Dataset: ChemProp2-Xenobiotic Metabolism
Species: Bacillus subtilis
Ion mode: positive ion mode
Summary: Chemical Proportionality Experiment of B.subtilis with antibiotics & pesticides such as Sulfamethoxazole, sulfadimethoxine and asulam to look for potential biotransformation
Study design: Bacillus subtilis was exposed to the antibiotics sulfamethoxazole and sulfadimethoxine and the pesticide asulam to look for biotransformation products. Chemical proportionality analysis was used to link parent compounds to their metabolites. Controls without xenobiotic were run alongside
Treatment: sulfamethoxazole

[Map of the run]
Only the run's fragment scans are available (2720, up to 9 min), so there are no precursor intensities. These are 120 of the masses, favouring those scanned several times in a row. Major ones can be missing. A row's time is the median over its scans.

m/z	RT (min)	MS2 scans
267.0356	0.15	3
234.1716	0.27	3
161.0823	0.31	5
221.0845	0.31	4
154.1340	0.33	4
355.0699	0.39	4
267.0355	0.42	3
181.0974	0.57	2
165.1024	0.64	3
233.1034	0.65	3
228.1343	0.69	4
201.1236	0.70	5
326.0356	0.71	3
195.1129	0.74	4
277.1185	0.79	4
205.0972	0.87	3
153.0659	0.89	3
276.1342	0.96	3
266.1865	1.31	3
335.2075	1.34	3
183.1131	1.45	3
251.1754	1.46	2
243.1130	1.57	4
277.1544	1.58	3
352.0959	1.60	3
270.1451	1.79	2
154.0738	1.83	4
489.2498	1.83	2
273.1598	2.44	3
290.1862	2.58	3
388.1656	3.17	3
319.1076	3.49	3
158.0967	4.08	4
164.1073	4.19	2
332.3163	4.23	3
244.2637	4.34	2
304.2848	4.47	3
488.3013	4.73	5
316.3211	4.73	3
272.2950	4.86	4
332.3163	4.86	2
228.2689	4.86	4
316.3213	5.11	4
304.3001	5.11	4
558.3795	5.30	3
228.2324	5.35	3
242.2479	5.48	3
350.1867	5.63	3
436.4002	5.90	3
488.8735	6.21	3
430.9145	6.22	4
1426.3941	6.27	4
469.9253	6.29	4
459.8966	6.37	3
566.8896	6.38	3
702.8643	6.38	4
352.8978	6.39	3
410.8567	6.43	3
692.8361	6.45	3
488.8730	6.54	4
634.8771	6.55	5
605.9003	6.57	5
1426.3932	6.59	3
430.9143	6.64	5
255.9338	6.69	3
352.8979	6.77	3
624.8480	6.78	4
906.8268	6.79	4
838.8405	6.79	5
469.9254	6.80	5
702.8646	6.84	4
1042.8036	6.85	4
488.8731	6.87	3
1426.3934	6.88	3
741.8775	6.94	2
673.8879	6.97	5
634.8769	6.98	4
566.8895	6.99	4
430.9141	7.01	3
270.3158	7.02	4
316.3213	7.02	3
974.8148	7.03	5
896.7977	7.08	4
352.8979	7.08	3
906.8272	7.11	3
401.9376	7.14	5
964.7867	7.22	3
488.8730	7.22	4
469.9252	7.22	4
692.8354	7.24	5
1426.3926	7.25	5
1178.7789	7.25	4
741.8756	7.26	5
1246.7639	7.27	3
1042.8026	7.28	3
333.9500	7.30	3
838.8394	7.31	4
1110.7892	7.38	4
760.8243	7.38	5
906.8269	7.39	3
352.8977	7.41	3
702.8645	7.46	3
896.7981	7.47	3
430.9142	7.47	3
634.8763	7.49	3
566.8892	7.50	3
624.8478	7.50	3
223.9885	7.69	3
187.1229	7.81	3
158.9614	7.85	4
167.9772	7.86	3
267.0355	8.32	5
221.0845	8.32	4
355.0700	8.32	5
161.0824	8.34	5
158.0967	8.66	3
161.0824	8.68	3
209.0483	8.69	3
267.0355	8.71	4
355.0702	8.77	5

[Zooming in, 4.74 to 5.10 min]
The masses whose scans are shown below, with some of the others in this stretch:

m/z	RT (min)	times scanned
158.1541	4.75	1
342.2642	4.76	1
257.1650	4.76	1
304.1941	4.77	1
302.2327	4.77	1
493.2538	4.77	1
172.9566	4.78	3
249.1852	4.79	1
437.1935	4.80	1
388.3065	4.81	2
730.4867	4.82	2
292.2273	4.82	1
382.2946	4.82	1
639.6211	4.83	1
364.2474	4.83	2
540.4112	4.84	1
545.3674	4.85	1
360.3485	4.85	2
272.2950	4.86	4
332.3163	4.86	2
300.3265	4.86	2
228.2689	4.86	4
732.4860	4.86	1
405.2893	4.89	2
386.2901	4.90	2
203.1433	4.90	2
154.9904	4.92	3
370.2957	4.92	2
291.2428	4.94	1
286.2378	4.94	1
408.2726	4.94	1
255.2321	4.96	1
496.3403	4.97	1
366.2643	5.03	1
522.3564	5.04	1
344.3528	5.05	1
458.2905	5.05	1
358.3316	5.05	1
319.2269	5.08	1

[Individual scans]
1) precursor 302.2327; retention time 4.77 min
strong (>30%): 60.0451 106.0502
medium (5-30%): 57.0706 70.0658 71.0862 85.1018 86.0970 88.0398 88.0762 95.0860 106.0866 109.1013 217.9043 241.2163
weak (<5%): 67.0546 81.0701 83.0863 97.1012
[M+H]+ of C16H31NO4; a weak lead is Ser-C13:0, CCCCCCCCCCCCC(=O)NC(CO)C(=O)O or something close to it. The candidate was generated in silico. Class: Carboxylic acids and derivatives.
Peak assignments:
- 57.0706 C4H9+
- 60.0451 C2H6NO+
- 67.0546 C5H7+
- 70.0658 C4H8N+
- 71.0862 C5H11+
- 81.0701 C6H9+
- 83.0863 C6H11+
- 85.1018 C6H13+
- 86.0970 C5H12N+
- 88.0398 C3H6NO2+
- 88.0762 C4H10NO+
- 95.0860 C7H11+
- 97.1012 C7H13+
- 106.0502 C3H8NO3+
- 106.0866 C4H12NO2+
- 109.1013 C8H13+
- 241.2163 C15H29O2+ loss of CH3NO2

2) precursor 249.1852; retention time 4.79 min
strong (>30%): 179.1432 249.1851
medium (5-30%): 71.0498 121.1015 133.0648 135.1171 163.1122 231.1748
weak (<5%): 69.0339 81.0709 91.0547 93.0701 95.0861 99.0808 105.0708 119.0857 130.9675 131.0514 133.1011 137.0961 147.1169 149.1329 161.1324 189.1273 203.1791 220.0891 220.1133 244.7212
Likely formula C16H24O2 ([M+H]+, ion C16H25O2+).
Peak assignments:
- 69.0339 C4H5O+
- 71.0498 C4H7O+
- 81.0709 C6H9+
- 91.0547 C7H7+
- 93.0701 C7H9+
- 95.0861 C7H11+
- 99.0808 C6H11O+
- 105.0708 C8H9+
- 119.0857 C9H11+
- 121.1015 C9H13+
- 133.0648 C9H9O+
- 133.1011 C10H13+
- 135.1171 C10H15+
- 137.0961 C9H13O+
- 147.1169 C11H15+
- 149.1329 C11H17+
- 161.1324 C12H17+ loss of C4H8O2
- 163.1122 C11H15O+ loss of C5H10O
- 179.1432 C12H19O+ loss of C4H6O
- 189.1273 C13H17O+ loss of C3H8O
- 203.1791 C15H23+ loss of CH2O2
- 231.1748 C16H23O+ loss of H2O
- 249.1851 precursor

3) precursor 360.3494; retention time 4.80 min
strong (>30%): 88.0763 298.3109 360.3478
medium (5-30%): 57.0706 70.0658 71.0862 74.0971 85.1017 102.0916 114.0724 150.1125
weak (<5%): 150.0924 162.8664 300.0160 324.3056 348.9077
Low-mass fragments fit 150.1125 C6H16NO3+, 102.0916 C5H12NO+, 88.0763 C4H10NO+, 85.1017 C6H13+.

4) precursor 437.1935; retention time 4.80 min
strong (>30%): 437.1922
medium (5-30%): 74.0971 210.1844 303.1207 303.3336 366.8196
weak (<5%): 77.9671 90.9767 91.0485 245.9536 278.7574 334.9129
Ion formula probably C24H30NaO6+. Another ion of the same compound would help confirm this.

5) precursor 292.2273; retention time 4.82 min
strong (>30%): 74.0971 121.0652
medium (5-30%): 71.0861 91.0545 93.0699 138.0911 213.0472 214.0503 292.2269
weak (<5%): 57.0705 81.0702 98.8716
Tentatively N-[2-(4-hydroxyphenyl)ethyl]decanamide, CCCCCCCCCC(=O)NCCc1ccc(O)cc1 (C18H29NO2, [M+H]+). Class: Phenols.
Possible structures for C18H29NO2 [M+H]+ (probability):
- N-[2-(4-hydroxyphenyl)ethyl]decanamide, CCCCCCCCCC(=O)NCCc1ccc(O)cc1 0.53
- other 0.47
Peak assignments:
- 57.0705 C4H9+
- 71.0861 C5H11+
- 74.0971 C4H12N+
- 81.0702 C6H9+
- 91.0545 C7H7+
- 93.0699 C7H9+
- 121.0652 C8H9O+
- 138.0911 C8H12NO+
- 292.2269 precursor

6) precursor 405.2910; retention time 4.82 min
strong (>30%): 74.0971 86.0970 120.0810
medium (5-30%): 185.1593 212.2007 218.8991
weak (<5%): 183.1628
Low-mass fragments fit 120.0810 C8H10N+, 86.0970 C5H12N+.

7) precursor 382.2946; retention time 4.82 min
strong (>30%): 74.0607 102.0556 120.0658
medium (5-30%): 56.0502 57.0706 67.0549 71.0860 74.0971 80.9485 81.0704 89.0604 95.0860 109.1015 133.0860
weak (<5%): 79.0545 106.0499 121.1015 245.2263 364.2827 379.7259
Ion formula probably C22H40NO4+. Class: Carboxylic acids and derivatives.
Peak assignments:
- 56.0502 C3H6N+
- 57.0706 C4H9+
- 67.0549 C5H7+
- 71.0860 C5H11+
- 74.0607 C3H8NO+
- 74.0971 C4H12N+
- 79.0545 C6H7+
- 81.0704 C6H9+
- 95.0860 C7H11+
- 102.0556 C4H8NO2+
- 106.0499 C3H8NO3+
- 109.1015 C8H13+
- 120.0658 C4H10NO3+
- 121.1015 C9H13+
- 245.2263 C18H29+

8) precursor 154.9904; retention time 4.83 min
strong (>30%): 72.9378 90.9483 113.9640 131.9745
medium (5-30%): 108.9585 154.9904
Reads as inorganic or metal-containing ion.

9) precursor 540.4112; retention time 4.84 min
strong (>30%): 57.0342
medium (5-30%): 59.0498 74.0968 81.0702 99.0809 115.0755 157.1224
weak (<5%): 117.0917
Likely formula C27H54O9 ([M+NH4]+, ion C27H58NO9+). Class: Organooxygen compounds.
Possible structures for C27H54O9 [M+NH4]+ (probability):
- C=CCOCC(C)OCC(C)OCC(C)OCC(C)OCC(C)OCC(C)OCC(C)OCC(C)O (in silico) 0.19
- C=CCOC(C)COC(C)COC(C)COC(C)COC(C)COC(C)COC(C)COC(C)CO (in silico) 0.03
- other 0.78
Peak assignments:
- 57.0342 C3H5O+
- 59.0498 C3H7O+
- 81.0702 C6H9+
- 99.0809 C6H11O+
- 115.0755 C6H11O2+
- 117.0917 C6H13O2+
- 157.1224 C9H17O2+

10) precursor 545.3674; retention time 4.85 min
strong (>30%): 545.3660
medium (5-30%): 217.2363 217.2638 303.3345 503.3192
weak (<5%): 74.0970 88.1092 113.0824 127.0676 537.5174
Elutes with scan 9, and the two masses fit one molecule, C27H54O9, as [M+NH4]+ there and [M+Na]+ here. That would make the ion C27H54NaO9+.

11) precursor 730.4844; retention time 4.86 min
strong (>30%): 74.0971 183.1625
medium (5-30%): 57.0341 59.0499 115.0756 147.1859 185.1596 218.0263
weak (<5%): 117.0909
Low-mass fragments fit 115.0756 C6H11O2+, 74.0971 C4H12N+.

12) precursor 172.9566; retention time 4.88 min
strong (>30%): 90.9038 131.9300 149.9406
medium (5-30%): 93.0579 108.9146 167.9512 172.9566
Reads as inorganic or metal-containing ion.

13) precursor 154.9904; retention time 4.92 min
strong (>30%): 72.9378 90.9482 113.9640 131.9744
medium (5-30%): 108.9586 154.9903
Reads as inorganic or metal-containing ion.

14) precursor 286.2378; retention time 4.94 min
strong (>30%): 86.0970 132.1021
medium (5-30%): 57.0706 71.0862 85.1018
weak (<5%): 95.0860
[M+H]+ of C16H31NO3; a weak lead is 2-(decanoylamino)hexanoic acid, CCCCCCCCCC(=O)NC(CCCC)C(=O)O or something close to it. Class: Carboxylic acids and derivatives.
Peak assignments:
- 57.0706 C4H9+
- 71.0862 C5H11+
- 85.1018 C6H13+
- 86.0970 C5H12N+
- 95.0860 C7H11+
- 132.1021 C6H14NO2+

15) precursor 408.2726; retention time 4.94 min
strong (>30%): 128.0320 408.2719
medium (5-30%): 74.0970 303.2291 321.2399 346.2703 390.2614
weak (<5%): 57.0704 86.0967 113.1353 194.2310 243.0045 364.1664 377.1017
Ion formula probably C21H39NNaO5+.
Possible structures for C21H39NO5 [M+Na]+ (probability):
- CCCCCCCCCC(=O)CCCCCCCC(=O)NC(CO)C(=O)O (in silico) 0.05
- CCCCCCCCC(=O)CCCCCCCCC(=O)NC(CO)C(=O)O (in silico) 0.03
- Mycestericin E, CCCCCCC(=O)CCCCCCC=CCCC(O)C(N)(CO)C(=O)O 0.03
- CCCCCCCC(=O)CCCCCCCCCC(=O)NC(CO)C(=O)O (in silico) 0.03
- other 0.86
Peak assignments:
- 57.0704 C4H9+
- 74.0970 C4H12N+
- 86.0967 C5H12N+
- 128.0320 C3H7NNaO3+
- 321.2399 C18H34NaO3+ loss of C3H5NO2
- 390.2614 C21H37NNaO4+ loss of H2O
- 408.2719 precursor

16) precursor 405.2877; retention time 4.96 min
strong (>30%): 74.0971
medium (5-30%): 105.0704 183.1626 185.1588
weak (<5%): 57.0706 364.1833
Low-mass fragments fit 105.0704 C8H9+, 74.0971 C4H12N+.

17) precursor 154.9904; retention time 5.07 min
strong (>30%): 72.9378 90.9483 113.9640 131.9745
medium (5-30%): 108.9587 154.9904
Reads as inorganic or metal-containing ion.

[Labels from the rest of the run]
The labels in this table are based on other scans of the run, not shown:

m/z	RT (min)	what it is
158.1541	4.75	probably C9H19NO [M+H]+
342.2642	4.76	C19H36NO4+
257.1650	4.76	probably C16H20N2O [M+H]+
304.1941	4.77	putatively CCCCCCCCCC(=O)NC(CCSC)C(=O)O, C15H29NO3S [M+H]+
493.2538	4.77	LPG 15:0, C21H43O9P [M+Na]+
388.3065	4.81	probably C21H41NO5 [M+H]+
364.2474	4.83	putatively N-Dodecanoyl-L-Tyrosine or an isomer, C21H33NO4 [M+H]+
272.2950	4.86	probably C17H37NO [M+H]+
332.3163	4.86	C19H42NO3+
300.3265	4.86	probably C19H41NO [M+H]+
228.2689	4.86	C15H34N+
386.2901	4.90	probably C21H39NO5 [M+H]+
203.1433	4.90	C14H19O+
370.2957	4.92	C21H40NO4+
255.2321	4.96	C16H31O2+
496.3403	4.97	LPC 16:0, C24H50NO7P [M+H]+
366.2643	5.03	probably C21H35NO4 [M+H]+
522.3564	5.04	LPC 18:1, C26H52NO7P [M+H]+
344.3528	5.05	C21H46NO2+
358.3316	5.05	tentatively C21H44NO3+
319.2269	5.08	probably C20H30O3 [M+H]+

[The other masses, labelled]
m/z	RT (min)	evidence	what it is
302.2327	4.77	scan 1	tentatively Ser-C13:0 or an isomer, C16H31NO4 [M+H]+
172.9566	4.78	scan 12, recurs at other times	probably an inorganic or metal-containing ion (perhaps background, or a peak's tail)
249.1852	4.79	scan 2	probably C16H24O2 [M+H]+
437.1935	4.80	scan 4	tentatively C24H30NaO6+
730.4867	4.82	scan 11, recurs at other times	unknown (perhaps background, or a peak's tail)
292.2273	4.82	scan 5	tentatively N-[2-(4-hydroxyphenyl)ethyl]decanamide, C18H29NO2 [M+H]+
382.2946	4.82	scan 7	tentatively C22H40NO4+
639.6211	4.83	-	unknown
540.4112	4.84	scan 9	probably C27H54O9 [M+NH4]+
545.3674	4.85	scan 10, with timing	probably [M+Na]+ of the molecule that gives 540.4112 (C27H54O9)
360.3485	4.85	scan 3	unknown
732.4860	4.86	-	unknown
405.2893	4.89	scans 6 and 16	unknown
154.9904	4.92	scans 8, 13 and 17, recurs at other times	probably an inorganic or metal-containing ion (perhaps background, or a peak's tail)
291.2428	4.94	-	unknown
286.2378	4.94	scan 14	tentatively 2-(decanoylamino)hexanoic acid or an isomer, C16H31NO3 [M+H]+
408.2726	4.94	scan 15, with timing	probably [M+Na]+ of the molecule that gives 386.2901 (C21H39NO5)
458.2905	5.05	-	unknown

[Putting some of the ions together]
- At 4.84 min, 2 masses probably come from one molecule, C27H54O9: 540.4112 [M+NH4]+ and 545.3674 [M+Na]+.
- At 4.90 min, 2 masses probably come from one molecule, C21H39NO5: 386.2901 [M+H]+ and 408.2726 [M+Na]+.